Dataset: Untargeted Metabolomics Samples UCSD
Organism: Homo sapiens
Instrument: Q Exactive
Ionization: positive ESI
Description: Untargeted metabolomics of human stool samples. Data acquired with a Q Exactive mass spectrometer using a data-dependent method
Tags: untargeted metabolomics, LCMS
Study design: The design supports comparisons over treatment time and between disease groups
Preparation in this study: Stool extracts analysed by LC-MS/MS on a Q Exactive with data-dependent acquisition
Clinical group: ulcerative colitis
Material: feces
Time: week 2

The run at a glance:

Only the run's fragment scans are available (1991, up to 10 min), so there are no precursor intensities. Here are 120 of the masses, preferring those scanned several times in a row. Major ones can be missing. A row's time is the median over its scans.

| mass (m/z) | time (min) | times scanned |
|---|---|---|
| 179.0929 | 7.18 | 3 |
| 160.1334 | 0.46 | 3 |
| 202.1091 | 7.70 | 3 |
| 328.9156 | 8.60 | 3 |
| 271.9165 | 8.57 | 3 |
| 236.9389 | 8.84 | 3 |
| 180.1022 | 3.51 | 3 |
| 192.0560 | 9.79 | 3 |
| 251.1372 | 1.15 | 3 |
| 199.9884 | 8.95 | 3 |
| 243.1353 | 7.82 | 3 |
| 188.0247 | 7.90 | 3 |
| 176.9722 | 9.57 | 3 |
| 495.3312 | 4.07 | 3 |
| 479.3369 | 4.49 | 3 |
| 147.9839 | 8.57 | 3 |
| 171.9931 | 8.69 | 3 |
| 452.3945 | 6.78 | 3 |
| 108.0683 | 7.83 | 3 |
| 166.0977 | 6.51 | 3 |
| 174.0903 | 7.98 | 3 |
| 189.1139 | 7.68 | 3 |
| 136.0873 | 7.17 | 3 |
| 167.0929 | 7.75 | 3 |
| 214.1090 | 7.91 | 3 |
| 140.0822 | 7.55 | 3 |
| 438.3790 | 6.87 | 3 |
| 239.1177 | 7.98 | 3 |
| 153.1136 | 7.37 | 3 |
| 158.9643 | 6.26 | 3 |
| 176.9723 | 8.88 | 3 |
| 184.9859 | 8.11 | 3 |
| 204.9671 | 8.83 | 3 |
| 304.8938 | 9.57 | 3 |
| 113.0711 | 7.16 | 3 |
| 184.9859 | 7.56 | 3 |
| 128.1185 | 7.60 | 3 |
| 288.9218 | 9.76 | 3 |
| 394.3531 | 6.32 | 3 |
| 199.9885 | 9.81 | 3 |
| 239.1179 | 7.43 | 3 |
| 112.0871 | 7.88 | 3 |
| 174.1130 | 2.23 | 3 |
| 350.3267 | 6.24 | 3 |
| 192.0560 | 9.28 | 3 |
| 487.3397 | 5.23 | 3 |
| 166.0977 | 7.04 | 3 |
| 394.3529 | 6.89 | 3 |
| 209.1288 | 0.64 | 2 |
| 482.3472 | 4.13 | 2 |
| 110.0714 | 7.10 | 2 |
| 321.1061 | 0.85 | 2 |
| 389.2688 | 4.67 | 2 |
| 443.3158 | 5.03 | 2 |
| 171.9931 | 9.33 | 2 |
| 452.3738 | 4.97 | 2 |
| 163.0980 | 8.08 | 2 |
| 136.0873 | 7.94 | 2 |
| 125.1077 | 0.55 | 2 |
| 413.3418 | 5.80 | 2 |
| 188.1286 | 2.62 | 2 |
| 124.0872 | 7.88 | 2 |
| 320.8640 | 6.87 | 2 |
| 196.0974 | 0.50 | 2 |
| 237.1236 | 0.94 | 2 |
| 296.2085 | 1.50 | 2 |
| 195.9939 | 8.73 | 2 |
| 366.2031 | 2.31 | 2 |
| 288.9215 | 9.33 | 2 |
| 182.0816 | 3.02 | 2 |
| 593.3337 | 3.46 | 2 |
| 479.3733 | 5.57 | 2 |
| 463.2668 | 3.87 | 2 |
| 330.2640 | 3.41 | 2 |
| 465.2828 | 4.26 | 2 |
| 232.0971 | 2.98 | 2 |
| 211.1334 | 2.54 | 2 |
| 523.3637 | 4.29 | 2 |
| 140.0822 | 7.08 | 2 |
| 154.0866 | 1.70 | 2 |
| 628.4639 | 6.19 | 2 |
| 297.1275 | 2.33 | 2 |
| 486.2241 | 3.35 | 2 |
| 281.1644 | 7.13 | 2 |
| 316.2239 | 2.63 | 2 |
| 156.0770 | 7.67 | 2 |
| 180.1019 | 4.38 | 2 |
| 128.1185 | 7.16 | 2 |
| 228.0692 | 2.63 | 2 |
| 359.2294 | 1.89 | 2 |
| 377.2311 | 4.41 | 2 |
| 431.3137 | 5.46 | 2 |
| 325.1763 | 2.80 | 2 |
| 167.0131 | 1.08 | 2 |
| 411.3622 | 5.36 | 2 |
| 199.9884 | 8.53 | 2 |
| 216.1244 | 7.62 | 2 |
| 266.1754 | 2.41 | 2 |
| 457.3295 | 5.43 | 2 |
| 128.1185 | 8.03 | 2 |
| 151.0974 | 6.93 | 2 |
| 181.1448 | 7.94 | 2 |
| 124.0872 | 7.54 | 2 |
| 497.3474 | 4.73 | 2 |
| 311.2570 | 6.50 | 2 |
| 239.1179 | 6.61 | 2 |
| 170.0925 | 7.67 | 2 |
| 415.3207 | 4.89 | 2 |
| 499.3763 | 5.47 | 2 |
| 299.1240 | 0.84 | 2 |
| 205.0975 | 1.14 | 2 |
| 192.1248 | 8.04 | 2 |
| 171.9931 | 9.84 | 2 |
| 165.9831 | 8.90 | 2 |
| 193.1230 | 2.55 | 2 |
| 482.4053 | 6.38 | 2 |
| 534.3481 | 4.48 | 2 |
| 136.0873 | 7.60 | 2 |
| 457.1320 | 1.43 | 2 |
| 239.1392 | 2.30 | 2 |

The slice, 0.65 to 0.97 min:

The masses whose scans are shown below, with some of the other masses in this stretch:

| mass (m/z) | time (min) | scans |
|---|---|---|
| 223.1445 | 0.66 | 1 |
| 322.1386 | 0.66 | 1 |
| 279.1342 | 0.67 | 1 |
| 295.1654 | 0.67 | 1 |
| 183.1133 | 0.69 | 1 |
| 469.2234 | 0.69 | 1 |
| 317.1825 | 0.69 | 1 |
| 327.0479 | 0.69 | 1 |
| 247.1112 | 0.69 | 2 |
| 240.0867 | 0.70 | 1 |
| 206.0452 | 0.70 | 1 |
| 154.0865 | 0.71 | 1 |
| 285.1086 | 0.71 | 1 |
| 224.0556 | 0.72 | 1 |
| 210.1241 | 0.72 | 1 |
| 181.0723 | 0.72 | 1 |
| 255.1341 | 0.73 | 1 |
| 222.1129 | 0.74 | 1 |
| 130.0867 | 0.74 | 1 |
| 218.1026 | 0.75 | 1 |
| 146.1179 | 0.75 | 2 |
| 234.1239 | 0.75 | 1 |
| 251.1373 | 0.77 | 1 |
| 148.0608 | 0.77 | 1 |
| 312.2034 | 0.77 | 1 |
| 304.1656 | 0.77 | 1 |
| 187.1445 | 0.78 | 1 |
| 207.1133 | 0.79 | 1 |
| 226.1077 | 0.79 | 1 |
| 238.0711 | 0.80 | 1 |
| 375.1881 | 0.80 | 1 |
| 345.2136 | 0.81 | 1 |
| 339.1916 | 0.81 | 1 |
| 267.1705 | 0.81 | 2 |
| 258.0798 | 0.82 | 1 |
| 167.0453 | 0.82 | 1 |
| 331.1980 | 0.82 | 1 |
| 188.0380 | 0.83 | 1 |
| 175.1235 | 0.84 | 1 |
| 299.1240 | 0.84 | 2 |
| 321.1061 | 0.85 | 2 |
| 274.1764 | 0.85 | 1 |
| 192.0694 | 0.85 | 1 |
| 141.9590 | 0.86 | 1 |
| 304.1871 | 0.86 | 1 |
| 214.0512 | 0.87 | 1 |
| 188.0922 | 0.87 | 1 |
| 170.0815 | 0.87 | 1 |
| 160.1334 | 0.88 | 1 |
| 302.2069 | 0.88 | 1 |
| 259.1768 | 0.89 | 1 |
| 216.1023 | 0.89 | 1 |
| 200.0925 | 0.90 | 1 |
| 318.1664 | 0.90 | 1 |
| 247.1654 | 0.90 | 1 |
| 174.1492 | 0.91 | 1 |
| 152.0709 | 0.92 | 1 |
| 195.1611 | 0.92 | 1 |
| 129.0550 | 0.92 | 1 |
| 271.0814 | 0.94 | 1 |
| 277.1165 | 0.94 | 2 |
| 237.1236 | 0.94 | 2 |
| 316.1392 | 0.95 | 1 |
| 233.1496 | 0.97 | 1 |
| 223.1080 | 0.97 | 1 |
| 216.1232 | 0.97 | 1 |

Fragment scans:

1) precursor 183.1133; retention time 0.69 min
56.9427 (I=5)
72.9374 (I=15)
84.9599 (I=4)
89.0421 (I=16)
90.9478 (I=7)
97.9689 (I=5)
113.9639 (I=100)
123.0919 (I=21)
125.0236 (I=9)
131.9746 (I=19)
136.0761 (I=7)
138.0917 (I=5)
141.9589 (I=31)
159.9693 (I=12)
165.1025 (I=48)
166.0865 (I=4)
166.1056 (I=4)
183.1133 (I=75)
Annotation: Tentative composition C9H15N2O2+. The call may need more than this one scan. Much of the strong signal is not assigned to this ion.

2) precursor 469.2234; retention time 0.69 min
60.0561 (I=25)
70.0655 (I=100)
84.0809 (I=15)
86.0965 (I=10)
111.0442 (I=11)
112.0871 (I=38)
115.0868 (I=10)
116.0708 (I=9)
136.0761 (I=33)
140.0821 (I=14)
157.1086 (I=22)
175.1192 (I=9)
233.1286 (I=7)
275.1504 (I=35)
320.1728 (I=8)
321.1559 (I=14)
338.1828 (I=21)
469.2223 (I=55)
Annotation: Tentative composition C20H33N6O5S+. (p = 0.61). Class: Polypeptides.
Possible structures for C20H32N6O5S [M+H]+ (probability): 0.13 Tyr-Arg-Met, CSCCC(NC(=O)C(CCCN=C(N)N)NC(=O)C(N)Cc1ccc(O)cc1)C(=O)O; 0.10 Arg-Tyr-Met, CSCCC(NC(=O)C(Cc1ccc(O)cc1)NC(=O)C(N)CCCN=C(N)N)C(=O)O; 0.09 Arg-Met-Tyr, CSCCC(NC(=O)C(N)CCCN=C(N)N)C(=O)NC(Cc1ccc(O)cc1)C(=O)O; 0.03 CSCCC(NC(=O)C(Cc1cccc(O)c1)NC(=O)C(N)CCCN=C(N)N)C(=O)O (in silico); 0.65 other
Assigned peaks: 70.0655 C4H8N+; 84.0809 C5H10N+; 86.0965 C5H12N+; 111.0442 C6H7O2+; 112.0871 C5H10N3+; 115.0868 C5H11N2O+; 116.0708 C5H10NO2+; 136.0761 C8H10NO+; 140.0821 C6H10N3O+; 157.1086 C6H13N4O+; 175.1192 C6H15N4O2+; 233.1286 C13H17N2O2+; 275.1504 C14H19N4O2+ loss of C6H14N2O3S; 320.1728 C15H22N5O3+ loss of C5H11NO2S; 321.1559 C15H21N4O4+ loss of C5H12N2OS; 338.1828 C15H24N5O4+ loss of C5H9NOS; 469.2223 precursor

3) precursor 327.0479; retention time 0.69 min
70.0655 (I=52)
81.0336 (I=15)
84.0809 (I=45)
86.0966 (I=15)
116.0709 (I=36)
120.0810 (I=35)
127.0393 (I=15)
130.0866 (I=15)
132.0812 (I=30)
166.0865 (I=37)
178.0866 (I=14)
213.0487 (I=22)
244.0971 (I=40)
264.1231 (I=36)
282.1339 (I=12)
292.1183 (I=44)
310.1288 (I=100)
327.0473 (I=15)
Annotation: Low-mass fragments fit 130.0866 C6H12NO2+, 127.0393 C6H7O3+, 120.0810 C8H10N+, 116.0709 C5H10NO2+, 86.0966 C5H12N+, 84.0809 C5H10N+, 81.0336 C5H5O+, 70.0655 C4H8N+. Often a marker: 120.0810 (phenylalanine immonium), 84.0809 (lysine or pipecolate immonium), 70.0655 (proline immonium); isomers are possible. Formula: undetermined. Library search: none.

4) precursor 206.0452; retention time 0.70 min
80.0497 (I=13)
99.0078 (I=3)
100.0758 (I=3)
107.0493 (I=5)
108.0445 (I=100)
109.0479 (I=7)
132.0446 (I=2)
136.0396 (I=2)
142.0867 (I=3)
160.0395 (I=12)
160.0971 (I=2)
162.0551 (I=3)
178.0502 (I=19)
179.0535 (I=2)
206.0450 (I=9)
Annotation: Composition C10H8NO4+; not identified further. (p = 0.99).
Assigned peaks: 107.0493 C7H7O+ loss of C3HNO3; 108.0445 C6H6NO+ loss of C4H2O3; 160.0395 C9H6NO2+ loss of CH2O2; 178.0502 C9H8NO3+ loss of CO; 206.0450 precursor

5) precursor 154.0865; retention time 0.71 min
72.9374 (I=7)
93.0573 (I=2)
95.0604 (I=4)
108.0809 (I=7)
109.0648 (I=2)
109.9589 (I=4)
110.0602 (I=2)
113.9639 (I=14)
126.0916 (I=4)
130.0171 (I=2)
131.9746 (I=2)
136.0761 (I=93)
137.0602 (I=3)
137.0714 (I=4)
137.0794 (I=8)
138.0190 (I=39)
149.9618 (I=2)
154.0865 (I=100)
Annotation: Composition C8H12NO2+; not identified further. (p = 1.00).
Possible structures for C8H11NO2 [M+H]+ (probability): 0.06 4-Deoxypyridoxine, Cc1ncc(CO)c(C)c1O; 0.04 2-(hydroxymethyl)-3,5-dimethyl-3H-pyridin-4-one, CC1=CN=C(CO)C(C)C1=O; 0.90 other
Assigned peaks: 108.0809 C7H10N+ loss of CH2O2; 126.0916 C7H12NO+ loss of CO; 136.0761 C8H10NO+ loss of H2O; 154.0865 precursor

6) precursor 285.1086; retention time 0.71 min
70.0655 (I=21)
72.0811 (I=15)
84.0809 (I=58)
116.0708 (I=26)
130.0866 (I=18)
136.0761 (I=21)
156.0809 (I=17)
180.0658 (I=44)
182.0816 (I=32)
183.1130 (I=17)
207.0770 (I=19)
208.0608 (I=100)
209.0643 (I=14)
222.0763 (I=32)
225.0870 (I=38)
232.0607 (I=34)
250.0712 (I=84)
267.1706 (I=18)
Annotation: Composition C12H17N2O6+; not identified further. (p = 0.99).
Assigned peaks: 70.0655 C4H8N+; 72.0811 C4H10N+; 84.0809 C5H10N+; 116.0708 C5H10NO2+ loss of C7H7NO4; 130.0866 C6H12NO2+ loss of C6H5NO4; 136.0761 C8H10NO+ loss of C4H7NO5; 156.0809 C11H10N+; 180.0658 C9H10NO3+ loss of C3H7NO3; 182.0816 C9H12NO3+ loss of C3H5NO3; 183.1130 C9H15N2O2+ loss of C3H2O4; 207.0770 C10H11N2O3+ loss of C2H6O3; 208.0608 C10H10NO4+ loss of C2H7NO2; 222.0763 C11H12NO4+ loss of CH5NO2; 225.0870 C10H13N2O4+ loss of C2H4O2; 232.0607 C12H10NO4+ loss of 2 H2O + NH3; 250.0712 C12H12NO5+ loss of H2O + NH3

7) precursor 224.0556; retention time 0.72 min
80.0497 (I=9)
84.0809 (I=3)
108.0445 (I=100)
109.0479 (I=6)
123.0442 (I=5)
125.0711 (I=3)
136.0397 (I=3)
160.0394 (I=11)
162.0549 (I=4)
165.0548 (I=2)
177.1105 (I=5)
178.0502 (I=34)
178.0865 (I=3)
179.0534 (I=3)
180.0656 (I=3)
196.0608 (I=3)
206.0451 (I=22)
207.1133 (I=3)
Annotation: Composition C10H10NO5+; not identified further. (p = 0.98).
Possible structures for C10H9NO5 [M+H]+ (probability): 0.10 O=Cc1ccc2n1C(CC(=O)O)C(=O)OC2 (in silico); 0.03 O=C1C=CC(=NC(CC(=O)O)C(=O)O)C=C1 (in silico); 0.87 other
Assigned peaks: 80.0497 C5H6N+ loss of C5H4O5; 108.0445 C6H6NO+ loss of C4H4O4; 123.0442 C7H7O2+ loss of C3H3NO3; 160.0394 C9H6NO2+ loss of CH2O2 + H2O; 162.0549 C9H8NO2+ loss of CH2O3; 178.0502 C9H8NO3+ loss of CH2O2; 206.0451 C10H8NO4+ loss of H2O

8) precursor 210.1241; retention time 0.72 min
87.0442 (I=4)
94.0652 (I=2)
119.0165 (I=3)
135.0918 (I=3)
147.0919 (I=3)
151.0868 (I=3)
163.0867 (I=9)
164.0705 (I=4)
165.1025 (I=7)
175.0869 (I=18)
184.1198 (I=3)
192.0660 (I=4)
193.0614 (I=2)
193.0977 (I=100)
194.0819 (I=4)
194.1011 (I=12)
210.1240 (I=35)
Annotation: Composition C10H16N3O2+; not identified further. (p = 0.99).
Assigned peaks: 87.0442 C4H7O2+ loss of C6H9N3; 163.0867 C9H11N2O+ loss of CH5NO; 165.1025 C9H13N2O+ loss of CH3NO; 175.0869 C10H11N2O+ loss of H2O + NH3; 193.0977 C10H13N2O2+ loss of NH3; 210.1240 precursor

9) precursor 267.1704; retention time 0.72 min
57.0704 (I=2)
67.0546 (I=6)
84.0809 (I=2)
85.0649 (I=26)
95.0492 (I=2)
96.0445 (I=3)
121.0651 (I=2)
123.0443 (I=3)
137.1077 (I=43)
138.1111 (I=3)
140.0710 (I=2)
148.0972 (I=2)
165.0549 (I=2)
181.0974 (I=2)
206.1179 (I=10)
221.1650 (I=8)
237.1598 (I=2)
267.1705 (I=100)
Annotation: Composition C14H23N2O3+; not identified further. (p = 0.98).
Assigned peaks: 57.0704 C4H9+; 67.0546 C5H7+; 84.0809 C5H10N+ loss of C9H13NO3; 85.0649 C5H9O+ loss of C9H14N2O2; 96.0445 C5H6NO+ loss of C9H17NO2; 121.0651 C8H9O+ loss of C6H14N2O2; 123.0443 C7H7O2+ loss of C7H16N2O; 137.1077 C8H13N2+ loss of C6H10O3; 140.0710 C7H10NO2+ loss of C7H13NO; 148.0972 C6H14NO3+ loss of C8H9N; 165.0549 C9H9O3+ loss of C5H14N2; 181.0974 C9H13N2O2+ loss of C5H10O; 206.1179 C12H16NO2+ loss of C2H7NO; 221.1650 C13H21N2O+ loss of CH2O2; 237.1598 C13H21N2O2+ loss of CH2O; 267.1705 precursor

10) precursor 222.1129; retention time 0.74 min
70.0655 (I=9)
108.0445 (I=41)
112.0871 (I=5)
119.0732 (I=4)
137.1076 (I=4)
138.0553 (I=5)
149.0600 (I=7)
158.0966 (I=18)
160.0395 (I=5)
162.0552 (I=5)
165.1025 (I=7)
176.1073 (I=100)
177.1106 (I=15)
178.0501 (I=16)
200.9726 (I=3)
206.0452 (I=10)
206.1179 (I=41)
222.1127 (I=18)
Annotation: C12H16NO3+; most likely C12H15NO3 as [M+H]+. No structure assigned. (p = 0.91).
Possible structures for C12H15NO3 [M+H]+ (probability): 0.10 2-(2-oxopropylamino)-3-phenylpropanoic acid, CC(=O)CNC(Cc1ccccc1)C(=O)O; 0.05 2-(cyclopropylamino)-3-(4-hydroxyphenyl)propanoic acid, O=C(O)C(Cc1ccc(O)cc1)NC1CC1; 0.85 other
Assigned peaks: 70.0655 C4H8N+ loss of C8H8O3; 108.0445 C6H6NO+ loss of C6H10O2; 138.0553 C7H8NO2+ loss of C5H8O; 149.0600 C9H9O2+ loss of C3H7NO; 158.0966 C11H12N+ loss of CH2O2 + H2O; 160.0395 C9H6NO2+; 162.0552 C9H8NO2+ loss of C3H8O; 176.1073 C11H14NO+ loss of CH2O2; 178.0501 C9H8NO3+ loss of C3H8; 222.1127 precursor

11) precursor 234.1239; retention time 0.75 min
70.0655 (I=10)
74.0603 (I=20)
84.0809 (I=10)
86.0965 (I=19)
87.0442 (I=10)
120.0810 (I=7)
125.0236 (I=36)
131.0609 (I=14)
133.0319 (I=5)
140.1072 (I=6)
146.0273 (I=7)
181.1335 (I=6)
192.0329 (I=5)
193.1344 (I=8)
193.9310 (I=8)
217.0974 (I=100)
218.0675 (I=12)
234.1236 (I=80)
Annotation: Composition C12H16N3O2+; not identified further. (p = 0.93).
Assigned peaks: 70.0655 C4H8N+ loss of C8H8N2O2; 74.0603 C3H8NO+ loss of C9H8N2O; 84.0809 C5H10N+ loss of C7H6N2O2; 86.0965 C5H12N+ loss of C7H4N2O2; 87.0442 C4H7O2+ loss of C8H9N3; 120.0810 C8H10N+ loss of C4H6N2O2; 131.0609 C8H7N2+ loss of C4H9NO2; 140.1072 C8H14NO+ loss of C4H2N2O; 217.0974 C12H13N2O2+ loss of NH3; 234.1236 precursor

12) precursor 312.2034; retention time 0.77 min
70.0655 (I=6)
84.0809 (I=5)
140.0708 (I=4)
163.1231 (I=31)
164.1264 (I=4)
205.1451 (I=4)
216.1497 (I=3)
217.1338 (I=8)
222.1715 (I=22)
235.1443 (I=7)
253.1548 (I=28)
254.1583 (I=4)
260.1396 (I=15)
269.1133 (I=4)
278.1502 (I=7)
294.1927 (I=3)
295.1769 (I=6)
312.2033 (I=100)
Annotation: Best formula C14H25N5O3 as [M+H]+; not identified further.
Assigned peaks: 70.0655 C4H8N+; 84.0809 C5H10N+; 140.0708 C7H10NO2+ loss of C7H16N4O; 163.1231 C10H15N2+ loss of C4H11N3O3; 205.1451 C11H17N4+ loss of C3H9NO3; 216.1497 C13H18N3+; 217.1338 C13H17N2O+; 222.1715 C11H20N5+ loss of C3H6O3; 235.1443 C13H19N2O2+ loss of CH7N3O; 253.1548 C13H21N2O3+ loss of CH5N3; 294.1927 C14H24N5O2+ loss of H2O; 295.1769 C14H23N4O3+ loss of NH3; 312.2033 precursor

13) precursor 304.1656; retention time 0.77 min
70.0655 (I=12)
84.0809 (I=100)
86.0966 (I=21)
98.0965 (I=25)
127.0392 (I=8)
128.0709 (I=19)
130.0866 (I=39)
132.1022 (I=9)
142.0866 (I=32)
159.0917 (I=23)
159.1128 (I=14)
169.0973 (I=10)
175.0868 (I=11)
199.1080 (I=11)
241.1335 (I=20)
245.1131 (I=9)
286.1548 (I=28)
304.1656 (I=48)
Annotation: C16H22N3O3+; most likely C16H21N3O3 as [M+H]+. No structure assigned. (p = 0.96).
Assigned peaks: 70.0655 C4H8N+; 84.0809 C5H10N+; 86.0966 C5H12N+; 98.0965 C6H12N+; 127.0392 C6H7O3+ loss of C10H15N3; 128.0709 C6H10NO2+ loss of C10H12N2O; 130.0866 C6H12NO2+ loss of C10H10N2O; 132.1022 C6H14NO2+ loss of C10H8N2O; 142.0866 C7H12NO2+ loss of C9H10N2O; 159.0917 C10H11N2+ loss of C6H11NO3; 159.1128 C7H15N2O2+ loss of C9H7NO; 169.0973 C8H13N2O2+ loss of C8H9NO; 175.0868 C10H11N2O+ loss of C6H11NO2; 199.1080 C9H15N2O3+ loss of C7H7N; 241.1335 C15H17N2O+ loss of CH5NO2; 286.1548 C16H20N3O2+ loss of H2O; 304.1656 precursor

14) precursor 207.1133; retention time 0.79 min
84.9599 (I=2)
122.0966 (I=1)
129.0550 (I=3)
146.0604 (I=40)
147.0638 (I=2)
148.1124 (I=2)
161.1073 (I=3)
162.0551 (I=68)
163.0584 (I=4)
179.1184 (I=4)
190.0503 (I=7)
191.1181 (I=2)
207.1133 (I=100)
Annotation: Tentative composition C11H15N2O2+. (p = 0.68).
Assigned peaks: 146.0604 C9H8NO+ loss of C2H7NO; 161.1073 C10H13N2+ loss of CH2O2; 162.0551 C9H8NO2+ loss of C2H7N; 179.1184 C10H15N2O+ loss of CO; 207.1133 precursor

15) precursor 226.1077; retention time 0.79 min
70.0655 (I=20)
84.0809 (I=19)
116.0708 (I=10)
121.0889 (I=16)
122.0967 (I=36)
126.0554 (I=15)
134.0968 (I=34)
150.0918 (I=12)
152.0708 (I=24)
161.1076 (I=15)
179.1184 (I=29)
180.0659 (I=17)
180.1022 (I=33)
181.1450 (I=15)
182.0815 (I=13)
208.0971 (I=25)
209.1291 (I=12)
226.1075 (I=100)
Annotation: C11H16NO4+; most likely C11H15NO4 as [M+H]+. No structure assigned. (p = 0.91).
Assigned peaks: 70.0655 C4H8N+ loss of C7H8O4; 84.0809 C5H10N+ loss of C6H6O4; 116.0708 C5H10NO2+ loss of C6H6O2; 121.0889 C8H11N+•; 122.0967 C8H12N+ loss of C3H4O4; 126.0554 C6H8NO2+ loss of C5H8O2; 134.0968 C9H12N+ loss of C2H4O4; 150.0918 C9H12NO+ loss of C2H4O3; 152.0708 C8H10NO2+ loss of C3H6O2; 180.0659 C9H10NO3+ loss of C2H6O; 180.1022 C10H14NO2+ loss of CH2O2; 182.0815 C9H12NO3+ loss of C2H4O; 208.0971 C11H14NO3+ loss of H2O; 226.1075 precursor

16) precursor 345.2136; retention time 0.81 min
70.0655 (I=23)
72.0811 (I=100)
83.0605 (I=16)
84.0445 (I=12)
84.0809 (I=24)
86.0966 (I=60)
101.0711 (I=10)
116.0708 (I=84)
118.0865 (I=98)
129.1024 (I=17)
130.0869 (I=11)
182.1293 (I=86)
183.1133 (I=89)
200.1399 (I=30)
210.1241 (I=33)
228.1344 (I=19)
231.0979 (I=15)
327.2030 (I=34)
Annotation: [M+H]+ of C15H28N4O5; a weak lead is Gln-Val-Val, CC(C)C(NC(=O)C(NC(=O)C(N)CCC(N)=O)C(C)C)C(=O)O or something close to it. (p = 0.51).
Possible structures for C15H28N4O5 [M+H]+ (probability): 0.39 Gln-Val-Val, CC(C)C(NC(=O)C(NC(=O)C(N)CCC(N)=O)C(C)C)C(=O)O; 0.61 other
Assigned peaks: 70.0655 C4H8N+; 72.0811 C4H10N+; 83.0605 C4H7N2+; 84.0445 C4H6NO+; 84.0809 C5H10N+; 86.0966 C5H12N+; 101.0711 C4H9N2O+; 116.0708 C5H10NO2+; 118.0865 C5H12NO2+; 129.1024 C6H13N2O+; 130.0869 C6H12NO2+; 182.1293 C9H16N3O+ loss of C6H13NO4; 183.1133 C9H15N2O2+ loss of C6H14N2O3; 200.1399 C9H18N3O2+ loss of C6H11NO3; 210.1241 C10H16N3O2+ loss of C5H13NO3; 228.1344 C10H18N3O3+ loss of C5H11NO2; 231.0979 C9H15N2O5+ loss of C6H14N2; 327.2030 C15H27N4O4+ loss of H2O

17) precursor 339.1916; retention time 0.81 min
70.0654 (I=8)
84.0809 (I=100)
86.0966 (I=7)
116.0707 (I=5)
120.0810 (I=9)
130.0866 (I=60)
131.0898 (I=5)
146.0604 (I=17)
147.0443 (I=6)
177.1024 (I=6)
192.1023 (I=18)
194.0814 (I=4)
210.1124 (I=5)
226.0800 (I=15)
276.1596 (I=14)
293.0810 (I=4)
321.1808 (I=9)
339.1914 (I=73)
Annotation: C17H27N2O5+; most likely C17H26N2O5 as [M+H]+. No structure assigned. (p = 0.81).
Assigned peaks: 70.0654 C4H8N+; 84.0809 C5H10N+; 86.0966 C5H12N+; 116.0707 C5H10NO2+; 120.0810 C8H10N+; 130.0866 C6H12NO2+; 146.0604 C9H8NO+ loss of C8H19NO4; 147.0443 C9H7O2+ loss of C8H20N2O3; 177.1024 C10H13N2O+ loss of C7H14O4; 192.1023 C11H14NO2+ loss of C6H13NO3; 194.0814 C10H12NO3+ loss of C7H15NO2; 210.1124 C11H16NO3+ loss of C6H11NO2; 276.1596 C16H22NO3+ loss of CH5NO2; 321.1808 C17H25N2O4+ loss of H2O; 339.1914 precursor

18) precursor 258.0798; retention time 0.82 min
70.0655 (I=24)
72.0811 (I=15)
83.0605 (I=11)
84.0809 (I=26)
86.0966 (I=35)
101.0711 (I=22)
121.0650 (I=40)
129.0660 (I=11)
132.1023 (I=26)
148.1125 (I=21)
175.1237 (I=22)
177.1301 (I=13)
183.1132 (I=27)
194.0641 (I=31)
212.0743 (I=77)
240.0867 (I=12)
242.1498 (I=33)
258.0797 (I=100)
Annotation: Tentative composition C11H16NO4S+. (p = 0.67).
Assigned peaks: 70.0655 C4H8N+ loss of C7H8O4S; 72.0811 C4H10N+ loss of C7H6O4S; 84.0809 C5H10N+ loss of C6H6O4S; 86.0966 C5H12N+ loss of C6H4O4S; 121.0650 C8H9O+ loss of C3H7NO3S; 148.1125 C10H14N+ loss of CH2O4S; 194.0641 C10H12NOS+ loss of CH2O2 + H2O; 212.0743 C10H14NO2S+ loss of CH2O2; 258.0797 precursor

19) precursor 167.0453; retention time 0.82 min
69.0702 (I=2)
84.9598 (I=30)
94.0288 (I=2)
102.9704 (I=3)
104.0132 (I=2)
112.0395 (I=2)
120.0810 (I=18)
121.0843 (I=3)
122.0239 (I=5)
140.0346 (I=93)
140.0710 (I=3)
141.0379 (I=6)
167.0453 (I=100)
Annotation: C7H7N2O3+; most likely C7H6N2O3 as [M+H]+. No structure assigned. (p = 0.98).
Possible structures for C7H6N2O3 [M+H]+ (probability): 0.12 6-carbamoylpyridine-2-carboxylic acid, NC(=O)c1cccc(C(=O)O)n1; 0.08 2-carbamoylpyridine-4-carboxylic acid, NC(=O)c1cc(C(=O)O)ccn1; 0.80 other
Assigned peaks: 122.0239 C6H4NO2+ loss of CH3NO; 140.0346 C6H6NO3+ loss of HCN; 167.0453 precursor

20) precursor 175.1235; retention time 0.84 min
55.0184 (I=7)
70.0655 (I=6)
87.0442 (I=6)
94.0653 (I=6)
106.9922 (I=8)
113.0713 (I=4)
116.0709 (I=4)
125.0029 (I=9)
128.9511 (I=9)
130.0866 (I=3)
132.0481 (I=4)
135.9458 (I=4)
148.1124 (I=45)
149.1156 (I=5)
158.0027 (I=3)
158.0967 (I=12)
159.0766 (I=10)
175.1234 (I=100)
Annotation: Composition C11H15N2+; not identified further. May be an in-source fragment. (p = 0.98).
Assigned peaks: 70.0655 C4H8N+ loss of C7H7N; 94.0653 C6H8N+ loss of C5H7N; 148.1124 C10H14N+ loss of HCN; 158.0967 C11H12N+ loss of NH3; 175.1234 precursor

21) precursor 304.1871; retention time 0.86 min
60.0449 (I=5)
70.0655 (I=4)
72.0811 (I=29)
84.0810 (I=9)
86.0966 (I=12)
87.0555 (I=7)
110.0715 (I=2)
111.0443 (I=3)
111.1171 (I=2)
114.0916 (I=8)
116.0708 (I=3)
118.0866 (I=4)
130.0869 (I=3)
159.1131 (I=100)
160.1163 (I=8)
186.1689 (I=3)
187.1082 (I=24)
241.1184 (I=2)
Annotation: [M+H]+ of C13H25N3O5; a weak lead is Ser-Val-Val, CC(C)C(NC(=O)C(NC(=O)C(N)CO)C(C)C)C(=O)O or something close to it. (p = 0.64).
Assigned peaks: 60.0449 C2H6NO+; 72.0811 C4H10N+; 84.0810 C5H10N+; 86.0966 C5H12N+; 87.0555 C3H7N2O+; 114.0916 C6H12NO+ loss of C7H14N2O4; 159.1131 C7H15N2O2+ loss of C6H11NO3; 187.1082 C8H15N2O3+ loss of C5H11NO2

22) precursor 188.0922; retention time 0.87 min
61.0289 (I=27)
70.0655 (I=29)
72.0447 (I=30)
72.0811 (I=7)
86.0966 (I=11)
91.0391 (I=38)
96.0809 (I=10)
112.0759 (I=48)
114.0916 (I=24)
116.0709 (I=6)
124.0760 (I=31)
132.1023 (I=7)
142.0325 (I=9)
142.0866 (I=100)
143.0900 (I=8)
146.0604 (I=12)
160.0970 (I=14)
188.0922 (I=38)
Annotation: Composition C8H14NO4+; not identified further. (p = 0.98).
Assigned peaks: 61.0289 C2H5O2+ loss of C6H9NO2; 70.0655 C4H8N+ loss of C4H6O4; 72.0447 C3H6NO+ loss of C5H8O3; 72.0811 C4H10N+ loss of C4H4O4; 86.0966 C5H12N+ loss of C3H2O4; 91.0391 C3H7O3+ loss of C5H7NO; 96.0809 C6H10N+ loss of C2H4O4; 112.0759 C6H10NO+ loss of C2H4O3; 114.0916 C6H12NO+ loss of C2H2O3; 116.0709 C5H10NO2+ loss of C3H4O2; 124.0760 C7H10NO+ loss of CH2O2 + H2O; 132.1023 C6H14NO2+ loss of C2O2; 142.0866 C7H12NO2+ loss of CH2O2; 160.0970 C7H14NO3+ loss of CO; 188.0922 precursor

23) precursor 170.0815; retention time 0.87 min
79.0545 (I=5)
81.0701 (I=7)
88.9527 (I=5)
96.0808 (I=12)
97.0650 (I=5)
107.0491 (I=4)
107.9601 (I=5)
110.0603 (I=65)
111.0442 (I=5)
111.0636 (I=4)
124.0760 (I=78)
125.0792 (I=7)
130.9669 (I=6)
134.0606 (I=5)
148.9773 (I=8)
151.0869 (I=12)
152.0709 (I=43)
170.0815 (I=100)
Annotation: Composition C8H12NO3+; not identified further. (p = 0.99).
Assigned peaks: 79.0545 C6H7+ loss of C2H5NO3; 81.0701 C6H9+ loss of C2H3NO3; 96.0808 C6H10N+ loss of C2H2O3; 97.0650 C6H9O+ loss of C2H3NO2; 107.0491 C7H7O+ loss of CH5NO2; 110.0603 C6H8NO+ loss of C2H4O2; 111.0442 C6H7O2+ loss of C2H5NO; 124.0760 C7H10NO+ loss of CH2O2; 134.0606 C8H8NO+ loss of 2 H2O; 152.0709 C8H10NO2+ loss of H2O; 170.0815 precursor

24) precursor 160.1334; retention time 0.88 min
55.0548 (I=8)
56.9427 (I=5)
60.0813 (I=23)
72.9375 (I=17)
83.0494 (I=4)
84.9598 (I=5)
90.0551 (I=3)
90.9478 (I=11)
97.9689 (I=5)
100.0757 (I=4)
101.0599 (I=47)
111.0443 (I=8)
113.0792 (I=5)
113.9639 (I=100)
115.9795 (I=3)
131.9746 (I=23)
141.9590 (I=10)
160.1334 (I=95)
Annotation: Composition C8H18NO2+; not identified further.

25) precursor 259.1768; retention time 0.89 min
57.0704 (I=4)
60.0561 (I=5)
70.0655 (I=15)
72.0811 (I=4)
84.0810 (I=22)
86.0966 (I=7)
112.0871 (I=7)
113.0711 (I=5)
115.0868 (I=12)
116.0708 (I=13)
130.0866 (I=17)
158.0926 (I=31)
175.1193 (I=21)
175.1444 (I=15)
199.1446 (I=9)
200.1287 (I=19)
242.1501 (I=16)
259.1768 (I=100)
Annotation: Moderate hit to Arg-C5:0, CCCCC(=O)NC(CCCNC(=N)N)C(=O)O; C11H22N4O3 as [M+H]+. The formula is firmer than the structure.
Assigned peaks: 57.0704 C4H9+; 70.0655 C4H8N+ loss of C7H15N3O3; 72.0811 C4H10N+ loss of C7H13N3O3; 86.0966 C5H12N+ loss of C6H11N3O3; 112.0871 C5H10N3+ loss of C6H13NO3; 113.0711 C5H9N2O+ loss of C6H14N2O2; 115.0868 C5H11N2O+ loss of C6H12N2O2; 116.0708 C5H10NO2+ loss of C6H13N3O; 158.0926 C6H12N3O2+ loss of C5H11NO; 175.1193 C6H15N4O2+ loss of C5H8O; 199.1446 C10H19N2O2+ loss of CH4N2O; 200.1287 C10H18NO3+ loss of CH5N3; 242.1501 C11H20N3O3+ loss of NH3; 259.1768 precursor

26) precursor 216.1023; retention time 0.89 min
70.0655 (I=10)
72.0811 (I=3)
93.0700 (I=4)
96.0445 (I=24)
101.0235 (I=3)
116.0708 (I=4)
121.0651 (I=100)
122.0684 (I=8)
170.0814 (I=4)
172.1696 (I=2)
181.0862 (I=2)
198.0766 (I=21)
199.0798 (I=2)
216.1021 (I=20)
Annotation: Composition C13H14NO2+; not identified further. (p = 1.00).
Assigned peaks: 70.0655 C4H8N+ loss of C9H6O2; 93.0700 C7H9+ loss of C6H5NO2; 96.0445 C5H6NO+ loss of C8H8O; 121.0651 C8H9O+ loss of C5H5NO; 216.1021 precursor

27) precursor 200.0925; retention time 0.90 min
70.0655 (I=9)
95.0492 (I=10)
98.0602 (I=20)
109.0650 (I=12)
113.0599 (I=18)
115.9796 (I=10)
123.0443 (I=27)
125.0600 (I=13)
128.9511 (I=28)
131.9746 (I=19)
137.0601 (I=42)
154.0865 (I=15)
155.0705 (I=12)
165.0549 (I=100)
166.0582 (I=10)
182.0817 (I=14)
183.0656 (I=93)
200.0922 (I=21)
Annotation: Tentative composition C9H14NO4+. (p = 0.85).
Assigned peaks: 95.0492 C6H7O+ loss of C3H7NO3; 109.0650 C7H9O+ loss of C2H5NO3; 113.0599 C6H9O2+ loss of C3H5NO2; 123.0443 C7H7O2+ loss of C2H7NO2; 125.0600 C7H9O2+ loss of C2H5NO2; 137.0601 C8H9O2+ loss of CH5NO2; 154.0865 C8H12NO2+ loss of CH2O2; 155.0705 C8H11O3+ loss of CH3NO; 165.0549 C9H9O3+ loss of H2O + NH3; 182.0817 C9H12NO3+ loss of H2O; 183.0656 C9H11O4+ loss of NH3; 200.0922 precursor

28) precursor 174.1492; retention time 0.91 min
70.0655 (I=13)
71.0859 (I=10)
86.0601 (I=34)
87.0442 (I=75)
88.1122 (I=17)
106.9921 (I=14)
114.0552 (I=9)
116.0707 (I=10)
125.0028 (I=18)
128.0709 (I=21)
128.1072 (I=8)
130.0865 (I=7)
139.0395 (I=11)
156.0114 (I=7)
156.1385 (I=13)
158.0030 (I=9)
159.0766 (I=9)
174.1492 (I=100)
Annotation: C9H20NO2+; most likely C9H19NO2 as [M+H]+. No structure assigned. (p = 0.92).
Possible structures for C9H19NO2 [M+H]+ (probability): 0.29 4-(pentylamino)butanoic acid, CCCCCNCCCC(=O)O; 0.04 4-(pentan-2-ylamino)butanoic acid, CCCC(C)NCCCC(=O)O; 0.03 2-methyl-2-(3-methylbutylamino)propanoic acid, CC(C)CCNC(C)(C)C(=O)O; 0.64 other
Assigned peaks: 70.0655 C4H8N+ loss of C5H12O2; 71.0859 C5H11+ loss of C4H9NO2; 86.0601 C4H8NO+ loss of C5H12O; 87.0442 C4H7O2+ loss of C5H13N; 88.1122 C5H14N+ loss of C4H6O2; 116.0707 C5H10NO2+ loss of C4H10; 128.1072 C7H14NO+ loss of C2H6O; 130.0865 C6H12NO2+ loss of C3H8; 156.1385 C9H18NO+ loss of H2O; 174.1492 precursor

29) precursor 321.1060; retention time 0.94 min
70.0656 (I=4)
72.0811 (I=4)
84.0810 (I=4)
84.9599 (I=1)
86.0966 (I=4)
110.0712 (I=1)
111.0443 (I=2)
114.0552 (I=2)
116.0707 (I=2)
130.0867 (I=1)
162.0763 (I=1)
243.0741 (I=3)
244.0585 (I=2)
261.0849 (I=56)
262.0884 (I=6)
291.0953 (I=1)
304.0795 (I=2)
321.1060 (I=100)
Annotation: Mass differences fit C2H4O2 to 261.0849. Low-mass fragments fit 86.0966 C5H12N+, 84.0810 C5H10N+, 72.0811 C4H10N+, 70.0656 C4H8N+. Formula candidates: C13H18N2NaO6+, score 0.17. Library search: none.

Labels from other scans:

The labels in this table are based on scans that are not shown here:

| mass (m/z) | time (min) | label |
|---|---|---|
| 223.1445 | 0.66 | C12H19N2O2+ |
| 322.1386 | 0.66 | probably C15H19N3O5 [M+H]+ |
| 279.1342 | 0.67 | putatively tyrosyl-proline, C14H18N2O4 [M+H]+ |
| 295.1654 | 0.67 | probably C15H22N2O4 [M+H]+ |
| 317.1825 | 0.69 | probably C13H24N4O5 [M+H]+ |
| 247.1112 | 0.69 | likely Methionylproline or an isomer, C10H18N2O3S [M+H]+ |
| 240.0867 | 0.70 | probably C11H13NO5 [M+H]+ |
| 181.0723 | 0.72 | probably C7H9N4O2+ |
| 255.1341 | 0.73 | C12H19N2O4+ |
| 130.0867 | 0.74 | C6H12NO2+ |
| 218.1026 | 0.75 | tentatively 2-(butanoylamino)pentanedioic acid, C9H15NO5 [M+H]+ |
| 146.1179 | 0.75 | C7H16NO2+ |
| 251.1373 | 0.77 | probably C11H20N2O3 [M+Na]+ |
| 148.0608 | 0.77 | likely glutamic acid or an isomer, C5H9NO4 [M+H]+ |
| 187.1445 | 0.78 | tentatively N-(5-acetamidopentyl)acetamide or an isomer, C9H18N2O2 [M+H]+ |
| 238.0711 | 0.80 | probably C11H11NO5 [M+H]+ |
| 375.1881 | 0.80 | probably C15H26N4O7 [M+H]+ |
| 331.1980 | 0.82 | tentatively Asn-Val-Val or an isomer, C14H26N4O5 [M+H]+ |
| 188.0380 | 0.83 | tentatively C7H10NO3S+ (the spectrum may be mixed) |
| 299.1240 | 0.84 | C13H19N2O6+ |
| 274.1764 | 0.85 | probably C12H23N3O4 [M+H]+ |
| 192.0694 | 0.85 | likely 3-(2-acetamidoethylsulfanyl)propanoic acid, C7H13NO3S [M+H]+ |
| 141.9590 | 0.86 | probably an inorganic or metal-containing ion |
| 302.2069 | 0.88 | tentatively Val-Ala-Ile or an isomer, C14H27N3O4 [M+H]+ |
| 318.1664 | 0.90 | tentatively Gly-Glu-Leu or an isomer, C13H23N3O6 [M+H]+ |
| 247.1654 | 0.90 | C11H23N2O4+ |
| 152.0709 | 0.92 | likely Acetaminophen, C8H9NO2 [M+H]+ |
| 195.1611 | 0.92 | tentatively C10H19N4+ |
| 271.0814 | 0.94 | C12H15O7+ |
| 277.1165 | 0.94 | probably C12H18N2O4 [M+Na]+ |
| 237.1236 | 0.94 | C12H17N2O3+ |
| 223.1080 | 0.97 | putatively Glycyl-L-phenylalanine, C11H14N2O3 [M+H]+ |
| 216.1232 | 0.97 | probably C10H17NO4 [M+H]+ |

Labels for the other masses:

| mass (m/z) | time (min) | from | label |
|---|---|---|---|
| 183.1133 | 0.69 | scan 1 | tentatively C9H15N2O2+ (the spectrum may be mixed) |
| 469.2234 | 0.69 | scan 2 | tentatively C20H33N6O5S+ |
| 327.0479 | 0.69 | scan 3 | unknown |
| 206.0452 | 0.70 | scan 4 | C10H8NO4+ |
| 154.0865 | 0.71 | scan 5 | C8H12NO2+ |
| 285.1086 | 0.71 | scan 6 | C12H17N2O6+ |
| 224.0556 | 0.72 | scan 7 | C10H10NO5+ |
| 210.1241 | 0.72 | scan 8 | C10H16N3O2+ |
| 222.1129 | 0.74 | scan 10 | probably C12H15NO3 [M+H]+ |
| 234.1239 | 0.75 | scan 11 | C12H16N3O2+ |
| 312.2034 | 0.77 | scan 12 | probably C14H25N5O3 [M+H]+ |
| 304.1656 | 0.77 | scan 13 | probably C16H21N3O3 [M+H]+ |
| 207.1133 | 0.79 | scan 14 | tentatively C11H15N2O2+ |
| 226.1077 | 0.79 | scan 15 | probably C11H15NO4 [M+H]+ |
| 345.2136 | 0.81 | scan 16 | tentatively Gln-Val-Val or an isomer, C15H28N4O5 [M+H]+ |
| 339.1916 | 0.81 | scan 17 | probably C17H26N2O5 [M+H]+ |
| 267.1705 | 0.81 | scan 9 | C14H23N2O3+ |
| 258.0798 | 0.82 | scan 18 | tentatively C11H16NO4S+ |
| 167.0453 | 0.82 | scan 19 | probably C7H6N2O3 [M+H]+ |
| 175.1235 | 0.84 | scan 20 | probably C11H15N2+ |
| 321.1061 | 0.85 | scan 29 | unknown |
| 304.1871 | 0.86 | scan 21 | tentatively Ser-Val-Val or an isomer, C13H25N3O5 [M+H]+ |
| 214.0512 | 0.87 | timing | probably [M+Na]+ of the molecule that gives 192.0694 (likely 3-(2-acetamidoethylsulfanyl)propanoic acid) |
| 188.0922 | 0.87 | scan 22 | C8H14NO4+ |
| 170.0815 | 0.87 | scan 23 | C8H12NO3+ |
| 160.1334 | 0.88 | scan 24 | probably C8H18NO2+ |
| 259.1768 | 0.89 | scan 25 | tentatively Arg-C5:0 or an isomer, C11H22N4O3 [M+H]+ |
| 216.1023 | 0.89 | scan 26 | C13H14NO2+ |
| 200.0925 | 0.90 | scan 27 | tentatively C9H14NO4+ |
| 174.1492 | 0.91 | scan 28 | probably C9H19NO2 [M+H]+ |
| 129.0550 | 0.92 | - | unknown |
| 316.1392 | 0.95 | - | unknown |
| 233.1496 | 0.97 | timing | probably [M+NH4]+ of the molecule that gives 216.1232 (C10H17NO4) |

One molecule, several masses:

- At 0.85 min, 2 masses probably come from one molecule, likely 3-(2-acetamidoethylsulfanyl)propanoic acid (C7H13NO3S): 192.0694 [M+H]+ and 214.0512 [M+Na]+.
- At 0.97 min, 2 masses probably come from one molecule, C10H17NO4: 216.1232 [M+H]+ and 233.1496 [M+NH4]+.